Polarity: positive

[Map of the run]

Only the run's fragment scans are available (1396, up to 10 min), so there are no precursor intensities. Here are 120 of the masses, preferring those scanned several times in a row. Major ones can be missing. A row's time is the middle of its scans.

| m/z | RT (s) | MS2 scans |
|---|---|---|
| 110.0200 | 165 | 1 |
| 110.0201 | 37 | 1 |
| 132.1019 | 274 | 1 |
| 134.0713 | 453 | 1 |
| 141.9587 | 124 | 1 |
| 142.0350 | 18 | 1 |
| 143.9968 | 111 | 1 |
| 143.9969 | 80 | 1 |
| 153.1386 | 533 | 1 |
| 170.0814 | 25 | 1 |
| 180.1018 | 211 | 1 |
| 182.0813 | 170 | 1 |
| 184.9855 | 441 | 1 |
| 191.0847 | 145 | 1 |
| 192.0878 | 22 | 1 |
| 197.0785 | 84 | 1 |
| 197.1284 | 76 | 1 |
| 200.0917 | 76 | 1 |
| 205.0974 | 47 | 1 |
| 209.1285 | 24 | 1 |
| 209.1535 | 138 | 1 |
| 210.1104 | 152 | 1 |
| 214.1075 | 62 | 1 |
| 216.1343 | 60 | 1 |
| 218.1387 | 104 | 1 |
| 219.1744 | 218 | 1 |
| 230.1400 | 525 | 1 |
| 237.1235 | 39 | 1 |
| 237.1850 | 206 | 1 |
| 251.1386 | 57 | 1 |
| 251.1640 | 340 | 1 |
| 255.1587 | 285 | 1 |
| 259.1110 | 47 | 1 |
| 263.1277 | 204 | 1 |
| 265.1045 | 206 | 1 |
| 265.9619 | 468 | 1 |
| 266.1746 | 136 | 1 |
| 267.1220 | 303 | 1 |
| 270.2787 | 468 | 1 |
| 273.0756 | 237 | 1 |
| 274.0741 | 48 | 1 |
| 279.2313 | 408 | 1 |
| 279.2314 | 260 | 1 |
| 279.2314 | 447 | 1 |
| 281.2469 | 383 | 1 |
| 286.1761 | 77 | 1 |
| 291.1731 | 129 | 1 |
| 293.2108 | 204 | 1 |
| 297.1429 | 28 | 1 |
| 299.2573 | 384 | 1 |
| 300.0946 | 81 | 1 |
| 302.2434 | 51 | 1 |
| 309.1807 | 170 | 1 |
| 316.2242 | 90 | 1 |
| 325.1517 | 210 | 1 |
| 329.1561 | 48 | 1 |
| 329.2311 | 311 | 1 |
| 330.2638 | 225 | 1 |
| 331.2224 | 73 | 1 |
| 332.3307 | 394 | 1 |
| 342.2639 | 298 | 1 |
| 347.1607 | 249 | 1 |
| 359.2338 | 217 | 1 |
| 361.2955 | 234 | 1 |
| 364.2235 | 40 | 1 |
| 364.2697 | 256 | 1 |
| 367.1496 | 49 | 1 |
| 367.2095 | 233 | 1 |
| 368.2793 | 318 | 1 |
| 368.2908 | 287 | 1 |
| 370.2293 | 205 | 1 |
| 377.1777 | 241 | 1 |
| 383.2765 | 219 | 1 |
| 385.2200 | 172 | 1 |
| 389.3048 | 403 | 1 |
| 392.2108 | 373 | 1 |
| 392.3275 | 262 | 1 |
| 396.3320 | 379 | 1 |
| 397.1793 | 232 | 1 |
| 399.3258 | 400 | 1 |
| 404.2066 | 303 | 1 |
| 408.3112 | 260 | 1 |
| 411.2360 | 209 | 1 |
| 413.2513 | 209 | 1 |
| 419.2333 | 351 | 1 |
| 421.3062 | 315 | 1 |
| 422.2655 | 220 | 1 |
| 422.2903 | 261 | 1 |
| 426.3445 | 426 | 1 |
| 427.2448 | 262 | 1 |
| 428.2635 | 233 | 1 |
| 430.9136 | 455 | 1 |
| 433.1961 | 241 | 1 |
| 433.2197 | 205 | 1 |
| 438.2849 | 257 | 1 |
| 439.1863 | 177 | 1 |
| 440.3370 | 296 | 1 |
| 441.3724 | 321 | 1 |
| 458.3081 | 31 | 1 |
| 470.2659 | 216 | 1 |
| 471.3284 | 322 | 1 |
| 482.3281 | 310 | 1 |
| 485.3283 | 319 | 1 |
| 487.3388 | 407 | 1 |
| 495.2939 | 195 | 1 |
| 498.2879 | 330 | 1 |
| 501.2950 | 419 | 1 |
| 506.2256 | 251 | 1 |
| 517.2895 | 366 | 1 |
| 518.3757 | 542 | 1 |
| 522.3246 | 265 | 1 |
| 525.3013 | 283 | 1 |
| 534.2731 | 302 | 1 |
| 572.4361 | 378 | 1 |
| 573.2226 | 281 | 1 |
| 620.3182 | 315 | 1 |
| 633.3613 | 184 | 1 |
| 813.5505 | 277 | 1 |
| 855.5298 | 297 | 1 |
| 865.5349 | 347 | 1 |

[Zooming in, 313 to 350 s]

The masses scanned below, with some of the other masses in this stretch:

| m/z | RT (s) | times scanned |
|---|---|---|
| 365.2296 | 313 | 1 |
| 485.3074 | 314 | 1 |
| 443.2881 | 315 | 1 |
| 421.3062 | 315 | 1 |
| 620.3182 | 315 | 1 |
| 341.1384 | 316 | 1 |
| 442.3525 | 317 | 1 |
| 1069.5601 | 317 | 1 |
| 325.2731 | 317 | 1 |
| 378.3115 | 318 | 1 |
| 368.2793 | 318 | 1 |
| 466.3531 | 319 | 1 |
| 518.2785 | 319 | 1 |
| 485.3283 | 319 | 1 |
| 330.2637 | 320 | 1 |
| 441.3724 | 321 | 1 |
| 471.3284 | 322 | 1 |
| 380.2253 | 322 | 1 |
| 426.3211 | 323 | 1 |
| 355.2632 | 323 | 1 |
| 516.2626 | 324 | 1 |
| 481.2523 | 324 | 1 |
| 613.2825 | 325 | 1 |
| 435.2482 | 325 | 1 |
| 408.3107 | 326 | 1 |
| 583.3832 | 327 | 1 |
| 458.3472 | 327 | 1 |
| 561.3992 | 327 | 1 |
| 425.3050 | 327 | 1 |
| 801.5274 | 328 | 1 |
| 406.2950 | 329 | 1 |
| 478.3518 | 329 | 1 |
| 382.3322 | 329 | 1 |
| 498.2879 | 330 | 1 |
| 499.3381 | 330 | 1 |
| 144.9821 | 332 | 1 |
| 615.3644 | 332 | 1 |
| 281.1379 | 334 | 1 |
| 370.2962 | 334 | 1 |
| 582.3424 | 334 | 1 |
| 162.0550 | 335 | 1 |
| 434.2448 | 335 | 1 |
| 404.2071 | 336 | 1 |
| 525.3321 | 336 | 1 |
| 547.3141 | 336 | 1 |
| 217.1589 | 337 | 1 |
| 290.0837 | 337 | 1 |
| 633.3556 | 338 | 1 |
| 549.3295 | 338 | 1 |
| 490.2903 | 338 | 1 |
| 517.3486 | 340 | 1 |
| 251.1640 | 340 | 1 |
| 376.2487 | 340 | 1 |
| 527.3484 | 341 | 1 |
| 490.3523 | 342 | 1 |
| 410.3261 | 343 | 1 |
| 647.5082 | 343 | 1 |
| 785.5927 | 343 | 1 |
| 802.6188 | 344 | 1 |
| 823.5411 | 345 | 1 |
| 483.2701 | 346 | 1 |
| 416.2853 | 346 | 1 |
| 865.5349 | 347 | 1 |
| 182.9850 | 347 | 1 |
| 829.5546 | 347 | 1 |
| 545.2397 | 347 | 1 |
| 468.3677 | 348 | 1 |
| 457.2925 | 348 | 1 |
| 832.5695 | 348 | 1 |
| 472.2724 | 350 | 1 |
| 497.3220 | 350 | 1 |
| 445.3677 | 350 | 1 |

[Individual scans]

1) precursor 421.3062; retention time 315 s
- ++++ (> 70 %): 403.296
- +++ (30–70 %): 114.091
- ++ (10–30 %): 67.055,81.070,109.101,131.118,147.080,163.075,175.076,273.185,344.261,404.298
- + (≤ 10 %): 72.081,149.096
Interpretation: C24H41N2O4+; most likely C24H40N2O4 as [M+H]+. No structure assigned.

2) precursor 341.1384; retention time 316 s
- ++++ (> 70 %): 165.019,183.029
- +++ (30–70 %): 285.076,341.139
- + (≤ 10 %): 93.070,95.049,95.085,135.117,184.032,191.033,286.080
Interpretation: The ion is C20H21O5+.

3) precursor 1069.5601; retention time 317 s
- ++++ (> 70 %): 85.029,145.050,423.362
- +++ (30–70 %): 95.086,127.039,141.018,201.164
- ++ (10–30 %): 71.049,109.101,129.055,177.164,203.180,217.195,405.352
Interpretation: Assigned ions: 423.362 C30H47O+, 145.050 C6H9O4+, 85.029 C4H5O2+. [M+H]+ of C54H84O21: Soyasaponin bg, CC1=C(O)C(=O)CC(OC2CC(C)(C)CC3C4=CCC5C6(C)CCC(OC7OC(C(=O)O)C(O)C(O)C7OC7OC(CO)C(O)C(O)C7OC7OC(C)C(O)C(O)C7O)C(C)(CO)C6CCC5(C)C4(C)CCC23C)O1, or an isomer much like it.
Candidates, with the chance of each: Soyasaponin bg, CC1=C(O)C(=O)CC(OC2CC(C)(C)CC3C4=CCC5C6(C)CCC(OC7OC(C(=O)O)C(O)C(O)C7OC7OC(CO)C(O)C(O)C7OC7OC(C)C(O)C(O)C7O)C(C)(CO)C6CCC5(C)C4(C)CCC23C)O1 as [M+H]+, p=0.21; Primulic acid, CC1OC(OC2C(OC3CCC4(C)C(CCC5(C)C4CC=C4C6CC(C)(C)CCC6(CO)C(O)CC45C)C3(C)C)OC(C(=O)O)C(OC3OC(COC4OC(CO)C(O)C(O)C4O)C(O)C(O)C3O)C2O)C(O)C(O)C1O as [M+H-2H2O]+, p=0.03; something else, p=0.76

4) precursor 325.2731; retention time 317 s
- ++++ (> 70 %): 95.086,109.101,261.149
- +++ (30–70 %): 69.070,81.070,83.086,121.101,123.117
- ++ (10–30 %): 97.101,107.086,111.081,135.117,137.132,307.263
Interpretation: Losses from the precursor: H2O to 307.263. The ion is C20H37O3+.

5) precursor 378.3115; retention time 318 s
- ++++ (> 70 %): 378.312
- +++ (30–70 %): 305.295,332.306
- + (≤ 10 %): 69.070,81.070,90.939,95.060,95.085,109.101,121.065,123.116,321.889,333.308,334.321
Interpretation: C22H40N3O2+; most likely C22H39N3O2 as [M+H]+. No structure assigned. Likely class: Carboxylic acids and derivatives.
Candidates for C22H39N3O2 [M+H]+, with the chance of each: CCCCCCCCCCCCCCCC1NC(C(=O)O)Cc2[nH]cnc21 (in silico), p=0.19; something else, p=0.81

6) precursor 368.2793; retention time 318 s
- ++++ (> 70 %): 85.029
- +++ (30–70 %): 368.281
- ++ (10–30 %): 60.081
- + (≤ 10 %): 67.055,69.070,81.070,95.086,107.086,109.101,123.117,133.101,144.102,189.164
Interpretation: Fragments: 85.029 C4H5O2+, 60.081 C3H10N+. The ion is C21H38NO4+. Likely class: Fatty Acyls.

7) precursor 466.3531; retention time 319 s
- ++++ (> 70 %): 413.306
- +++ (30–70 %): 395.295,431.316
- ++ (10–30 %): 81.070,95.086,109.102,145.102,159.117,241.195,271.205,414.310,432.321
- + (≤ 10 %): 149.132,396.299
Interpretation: Fragment formulas: 431.316 C27H43O4+, 413.306 C27H41O3+, 395.295 C27H39O2+, 159.117 C12H15+, 95.086 C7H11+, 81.070 C6H9+. Level 3: related to the [M+NH4]+ ion of ChenoDeoxyCholic acid, CC(CCC(=O)O)C1CCC2C3C(O)CC4CC(O)CCC4(C)C3CCC12C, with +C3H4O (+56.0262 Da). So [M+NH4]+ of C27H44O5. Treat the relationship as a lead only.

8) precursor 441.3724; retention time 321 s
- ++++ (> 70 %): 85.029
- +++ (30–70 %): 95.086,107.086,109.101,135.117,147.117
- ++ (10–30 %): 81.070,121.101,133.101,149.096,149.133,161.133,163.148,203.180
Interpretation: Assigned product ions: 147.117 C11H15+, 109.101 C8H13+, 95.086 C7H11+, 85.029 C4H5O2+. The ion is C30H49O2+. Likely class: Prenol lipids.

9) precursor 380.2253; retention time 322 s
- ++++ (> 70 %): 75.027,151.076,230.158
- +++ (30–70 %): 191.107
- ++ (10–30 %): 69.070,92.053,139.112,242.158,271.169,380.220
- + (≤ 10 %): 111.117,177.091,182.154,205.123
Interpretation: C21H34NO3S+; most likely C21H33NO3S as [M+H]+. No structure assigned.
Candidates for C21H33NO3S [M+H]+, with the chance of each: CSCCNC(=O)C(C)CCCC1(C)CCc2cc(O)c(C)c(C)c2O1 (in silico), p=0.21; something else, p=0.79

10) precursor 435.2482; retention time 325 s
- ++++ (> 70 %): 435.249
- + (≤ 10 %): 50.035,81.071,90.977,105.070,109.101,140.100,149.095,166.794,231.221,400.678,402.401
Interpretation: Ion formula probably C23H35N2O6+. Another ion of the same compound would help confirm this.

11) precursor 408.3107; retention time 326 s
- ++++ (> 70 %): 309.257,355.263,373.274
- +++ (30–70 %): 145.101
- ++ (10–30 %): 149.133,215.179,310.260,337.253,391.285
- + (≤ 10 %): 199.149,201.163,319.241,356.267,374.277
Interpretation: Tentative: 12-Ketolithocholic acid (C24H38O4, [M+NH4]+), C1CC2CC(O)CCC2(C)C2CC(=O)C3(C)C(C(C)CCC(=O)O)CCC3C12, or a close isomer.

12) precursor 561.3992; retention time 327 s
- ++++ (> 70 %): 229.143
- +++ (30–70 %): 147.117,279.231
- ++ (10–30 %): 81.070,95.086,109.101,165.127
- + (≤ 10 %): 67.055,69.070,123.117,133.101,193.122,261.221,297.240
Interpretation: Assigned product ions: 229.143 C12H21O4+, 147.117 C11H15+. C30H57O9+; most likely C30H56O9 as [M+H]+. No structure assigned.

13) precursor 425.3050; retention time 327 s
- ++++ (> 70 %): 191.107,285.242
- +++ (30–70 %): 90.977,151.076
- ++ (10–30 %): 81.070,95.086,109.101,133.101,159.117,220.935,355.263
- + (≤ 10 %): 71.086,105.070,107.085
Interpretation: The ion is C28H41O3+.

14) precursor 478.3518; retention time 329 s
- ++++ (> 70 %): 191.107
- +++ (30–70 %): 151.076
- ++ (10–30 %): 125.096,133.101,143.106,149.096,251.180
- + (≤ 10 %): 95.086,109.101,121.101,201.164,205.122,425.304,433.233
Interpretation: C28H48NO5+; most likely C28H44O5 as [M+NH4]+. No structure assigned.

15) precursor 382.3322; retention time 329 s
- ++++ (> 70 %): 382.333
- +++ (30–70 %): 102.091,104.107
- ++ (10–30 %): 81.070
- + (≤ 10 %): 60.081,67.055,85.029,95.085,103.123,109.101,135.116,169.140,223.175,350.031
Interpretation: Fragments: 104.107 C5H14NO+, 102.091 C5H12NO+, 95.085 C7H11+, 81.070 C6H9+. The ion is C23H44NO3+.

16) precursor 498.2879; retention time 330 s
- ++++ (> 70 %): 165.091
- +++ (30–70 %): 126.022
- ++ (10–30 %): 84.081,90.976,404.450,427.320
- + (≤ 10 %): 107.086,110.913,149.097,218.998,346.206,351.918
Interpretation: Assigned product ions: 165.091 C10H13O2+, 126.022 C2H8NO3S+, 107.086 C8H11+, 84.081 C5H10N+. C26H44NO6S+; most likely C26H43NO6S as [M+H]+. No structure assigned. Likely class: Prenol lipids.
Candidates for C26H43NO6S [M+H]+, with the chance of each: Cc1c(C)c2c(c(C)c1O)CCC(C)(CCCC(C)CCCC(C)C(=O)NCCS(=O)(=O)O)O2 (in silico), p=0.16; something else, p=0.84

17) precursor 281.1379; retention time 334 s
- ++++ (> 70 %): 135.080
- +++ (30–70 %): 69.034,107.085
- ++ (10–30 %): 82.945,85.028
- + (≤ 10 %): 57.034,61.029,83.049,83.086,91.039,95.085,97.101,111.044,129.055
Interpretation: Peaks explained: 135.080 C9H11O+, 107.085 C8H11+, 85.028 C4H5O2+, 83.049 C5H7O+, 69.034 C4H5O+, 61.029 C2H5O2+. The ion is C15H21O5+.
Candidates for C15H22O6 [M+H-H2O]+, with the chance of each: Cc1ccc(C2OC(CO)C(O)C(C(O)CO)O2)cc1C, p=0.27; Cc1ccc(C2OCC(O)C(C(O)C(O)CO)O2)cc1C, p=0.09; Cc1ccc(C2OCC(O)C(C(O)C(O)CO)O2)c(C)c1, p=0.07; something else, p=0.57

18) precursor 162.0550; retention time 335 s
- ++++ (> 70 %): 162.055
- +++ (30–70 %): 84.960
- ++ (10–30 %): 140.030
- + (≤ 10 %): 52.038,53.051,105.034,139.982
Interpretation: Ion formula probably C9H8NO2+.

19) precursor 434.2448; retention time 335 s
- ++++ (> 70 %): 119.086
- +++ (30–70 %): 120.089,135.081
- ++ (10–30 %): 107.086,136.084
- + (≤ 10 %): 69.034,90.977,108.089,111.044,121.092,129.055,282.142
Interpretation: By mass alone: 135.081 C9H11O+, 119.086 C9H11+, 107.086 C8H11+, 69.034 C4H5O+. Candidate ion formulas, none certain: C26H32N3O3+, score 0.09. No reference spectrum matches.

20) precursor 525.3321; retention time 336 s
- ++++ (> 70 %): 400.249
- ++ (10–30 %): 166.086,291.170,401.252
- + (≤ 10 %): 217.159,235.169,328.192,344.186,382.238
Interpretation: Candidate ion formulas, none certain: C31H45N2O5+, score 0.52. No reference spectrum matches.

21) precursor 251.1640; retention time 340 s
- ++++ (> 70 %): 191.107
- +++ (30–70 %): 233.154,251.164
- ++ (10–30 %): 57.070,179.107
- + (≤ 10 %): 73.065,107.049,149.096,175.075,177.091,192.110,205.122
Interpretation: Peaks explained: 233.154 C15H21O2+, 191.107 C12H15O2+. C15H23O3+; most likely C15H22O3 as [M+H]+. No structure assigned.

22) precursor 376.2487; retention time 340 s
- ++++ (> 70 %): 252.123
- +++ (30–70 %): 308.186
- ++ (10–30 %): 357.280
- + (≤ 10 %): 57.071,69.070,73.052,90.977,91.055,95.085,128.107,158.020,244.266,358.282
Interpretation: The ion is C22H34NO4+.

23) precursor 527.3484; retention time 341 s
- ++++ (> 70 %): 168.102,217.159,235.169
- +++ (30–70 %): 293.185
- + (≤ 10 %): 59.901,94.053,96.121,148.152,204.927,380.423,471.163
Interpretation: Candidate ion formulas, none certain: C31H47N2O5+, score 0.29. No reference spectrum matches.

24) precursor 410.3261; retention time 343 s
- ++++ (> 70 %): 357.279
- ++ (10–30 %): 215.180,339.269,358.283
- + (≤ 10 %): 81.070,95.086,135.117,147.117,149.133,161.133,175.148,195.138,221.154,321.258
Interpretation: Deoxycholic acid, C24H40O4, [M+NH4]+, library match (level 2). SMILES CC(CCC(=O)O)C1CCC2C3CCC4CC(O)CCC4(C)C3CC(O)C12C Alternative with the same formula: ChenoDeoxyCholic acid (CC(CCC(=O)O)C1CCC2C3C(O)CC4CC(O)CCC4(C)C3CCC12C).

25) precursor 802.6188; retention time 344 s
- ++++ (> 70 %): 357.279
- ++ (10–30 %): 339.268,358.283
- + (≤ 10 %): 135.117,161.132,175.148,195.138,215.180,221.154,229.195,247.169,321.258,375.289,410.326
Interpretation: Comes out with scan 24, and the two masses fit one molecule, C24H40O4, as [M+NH4]+ there and [2M+NH4]+ here. So this ion is probably C48H84NO8+.

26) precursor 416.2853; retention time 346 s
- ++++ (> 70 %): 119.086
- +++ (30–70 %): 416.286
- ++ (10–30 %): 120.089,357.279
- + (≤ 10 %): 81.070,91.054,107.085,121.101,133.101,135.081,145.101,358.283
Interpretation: Likely ChenoDeoxyCholic acid, CC(CCC(=O)O)C1CCC2C3C(O)CC4CC(O)CCC4(C)C3CCC12C or a close isomer (C24H40O4, [M+Na]+). The selected precursor is its M+1 isotope peak.

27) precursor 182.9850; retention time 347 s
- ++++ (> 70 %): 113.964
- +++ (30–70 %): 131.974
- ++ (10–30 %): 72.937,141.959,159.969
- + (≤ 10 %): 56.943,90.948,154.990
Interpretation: Likely inorganic or metal-containing ion.

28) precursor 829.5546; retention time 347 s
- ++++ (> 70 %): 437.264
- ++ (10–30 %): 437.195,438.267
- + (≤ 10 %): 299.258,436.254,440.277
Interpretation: A weak lead: PC 38:6, C46H80NO8P, [M+Na]+. The selected precursor is its M+1 isotope peak.

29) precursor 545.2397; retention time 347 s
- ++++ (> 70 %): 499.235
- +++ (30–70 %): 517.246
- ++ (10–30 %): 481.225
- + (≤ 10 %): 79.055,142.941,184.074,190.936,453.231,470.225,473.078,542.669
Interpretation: Losses from the precursor: CO to 517.246, CH2O2 to 499.235, CH2O2 + H2O to 481.225. By mass alone: 79.055 C6H7+. Formula: undetermined. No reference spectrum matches.

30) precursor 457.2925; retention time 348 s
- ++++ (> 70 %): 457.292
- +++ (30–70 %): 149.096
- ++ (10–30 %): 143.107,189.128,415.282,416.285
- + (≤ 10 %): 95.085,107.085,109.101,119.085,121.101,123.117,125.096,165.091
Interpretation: Losses from the precursor: C2H2O to 415.282. C26H42NaO5+; most likely C26H42O5 as [M+Na]+. No structure assigned.

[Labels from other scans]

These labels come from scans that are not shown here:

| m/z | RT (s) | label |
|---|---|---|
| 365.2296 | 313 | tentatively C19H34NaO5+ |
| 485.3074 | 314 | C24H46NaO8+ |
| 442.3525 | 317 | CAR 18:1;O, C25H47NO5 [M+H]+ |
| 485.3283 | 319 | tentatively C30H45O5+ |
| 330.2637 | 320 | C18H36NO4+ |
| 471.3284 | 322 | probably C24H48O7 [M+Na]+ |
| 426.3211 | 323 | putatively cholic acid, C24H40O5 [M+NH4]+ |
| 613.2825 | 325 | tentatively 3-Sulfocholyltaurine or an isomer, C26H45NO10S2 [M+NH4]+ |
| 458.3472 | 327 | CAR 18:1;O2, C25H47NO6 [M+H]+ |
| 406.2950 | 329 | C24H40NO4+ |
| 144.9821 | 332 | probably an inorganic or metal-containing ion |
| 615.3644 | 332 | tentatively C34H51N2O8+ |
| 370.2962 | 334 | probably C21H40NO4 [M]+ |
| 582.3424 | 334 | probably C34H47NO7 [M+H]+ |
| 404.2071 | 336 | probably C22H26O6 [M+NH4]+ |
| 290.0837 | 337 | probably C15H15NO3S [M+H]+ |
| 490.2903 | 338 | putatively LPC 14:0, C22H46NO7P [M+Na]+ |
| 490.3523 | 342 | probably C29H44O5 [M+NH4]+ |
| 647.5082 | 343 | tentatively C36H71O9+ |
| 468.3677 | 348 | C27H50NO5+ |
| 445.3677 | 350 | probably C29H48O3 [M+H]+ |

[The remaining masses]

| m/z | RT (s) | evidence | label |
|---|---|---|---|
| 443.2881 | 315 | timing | probably [M+Na]+ of the molecule that gives 421.3062 (C24H40N2O4) |
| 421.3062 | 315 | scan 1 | probably C24H40N2O4 [M+H]+ |
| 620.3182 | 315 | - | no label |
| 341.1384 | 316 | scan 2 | C20H21O5+ |
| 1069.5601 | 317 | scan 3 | Soyasaponin bg or an isomer, C54H84O21 [M+H]+ |
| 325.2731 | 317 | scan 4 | C20H37O3+ |
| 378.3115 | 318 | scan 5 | probably C22H39N3O2 [M+H]+ |
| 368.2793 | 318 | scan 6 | C21H38NO4+ |
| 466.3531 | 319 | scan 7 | probably C27H44O5 [M+NH4]+ |
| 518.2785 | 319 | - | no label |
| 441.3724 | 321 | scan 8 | C30H49O2+ |
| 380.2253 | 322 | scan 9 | probably C21H33NO3S [M+H]+ |
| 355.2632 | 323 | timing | probably [M+H-2H2O]+ of the molecule that gives 408.3107 (tentatively 12-Ketolithocholic acid or an isomer) |
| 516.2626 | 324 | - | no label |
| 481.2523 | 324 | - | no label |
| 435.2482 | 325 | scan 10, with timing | tentatively C23H35N2O6+, though it may just be [M+2Na-H]+ of the molecule that gives 408.3107 (tentatively 12-Ketolithocholic acid or an isomer) |
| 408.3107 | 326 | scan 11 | tentatively 12-Ketolithocholic acid or an isomer, C24H38O4 [M+NH4]+ |
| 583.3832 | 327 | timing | probably [M+Na]+ of the molecule that gives 561.3992 (C30H56O9) |
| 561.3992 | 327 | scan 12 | probably C30H56O9 [M+H]+ |
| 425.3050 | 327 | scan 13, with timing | probably [M+H-2H2O]+ of the molecule that gives 478.3518 (C28H44O5) |
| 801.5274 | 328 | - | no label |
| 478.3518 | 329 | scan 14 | probably C28H44O5 [M+NH4]+ |
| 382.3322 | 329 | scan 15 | C23H44NO3+ |
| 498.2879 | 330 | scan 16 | probably C26H43NO6S [M+H]+ |
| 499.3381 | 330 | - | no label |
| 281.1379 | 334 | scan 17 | C15H21O5+ |
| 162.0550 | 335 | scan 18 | tentatively C9H8NO2+ |
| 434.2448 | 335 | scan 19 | no label |
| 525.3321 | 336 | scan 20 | no label |
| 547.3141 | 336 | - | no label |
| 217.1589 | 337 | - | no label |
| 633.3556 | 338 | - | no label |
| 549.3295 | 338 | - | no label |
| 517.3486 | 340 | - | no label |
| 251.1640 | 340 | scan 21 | probably C15H22O3 [M+H]+ |
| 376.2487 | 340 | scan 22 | C22H34NO4+ |
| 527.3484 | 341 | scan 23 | no label |
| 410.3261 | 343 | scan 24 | putatively Deoxycholic acid or an isomer, C24H40O4 [M+NH4]+ |
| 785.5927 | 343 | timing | probably [2M+H]+ of the molecule that gives 410.3261 (putatively Deoxycholic acid or an isomer) |
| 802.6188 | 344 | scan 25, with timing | probably [2M+NH4]+ of the molecule that gives 410.3261 (putatively Deoxycholic acid or an isomer) |
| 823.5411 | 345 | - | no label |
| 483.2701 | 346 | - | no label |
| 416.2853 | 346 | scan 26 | perhaps an isotope peak of C24H40NaO4+ |
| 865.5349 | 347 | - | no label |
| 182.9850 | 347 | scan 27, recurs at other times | probably an inorganic or metal-containing ion (perhaps background, or a peak's tail) |
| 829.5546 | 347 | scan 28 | perhaps an isotope peak of C46H80NNaO8P+ |
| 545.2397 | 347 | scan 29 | no label |
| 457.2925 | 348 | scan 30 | probably C26H42O5 [M+Na]+ |
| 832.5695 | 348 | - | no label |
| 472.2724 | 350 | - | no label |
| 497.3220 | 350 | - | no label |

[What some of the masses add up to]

- At 315 s, 2 masses probably come from one molecule, C24H40N2O4: 421.3062 [M+H]+ and 443.2881 [M+Na]+.
- At 326 s, 2 masses probably come from one molecule, tentatively 12-Ketolithocholic acid or an isomer (C24H38O4): 408.3107 [M+NH4]+ and 355.2632 [M+H-2H2O]+.
- At 327 s, 2 masses probably come from one molecule, C30H56O9: 561.3992 [M+H]+ and 583.3832 [M+Na]+.
- At 329 s, 2 masses probably come from one molecule, C28H44O5: 478.3518 [M+NH4]+ and 425.3050 [M+H-2H2O]+.
- At 343 s, 3 masses probably come from one molecule, putatively Deoxycholic acid or an isomer (C24H40O4): 410.3261 [M+NH4]+, 785.5927 [2M+H]+ and 802.6188 [2M+NH4]+.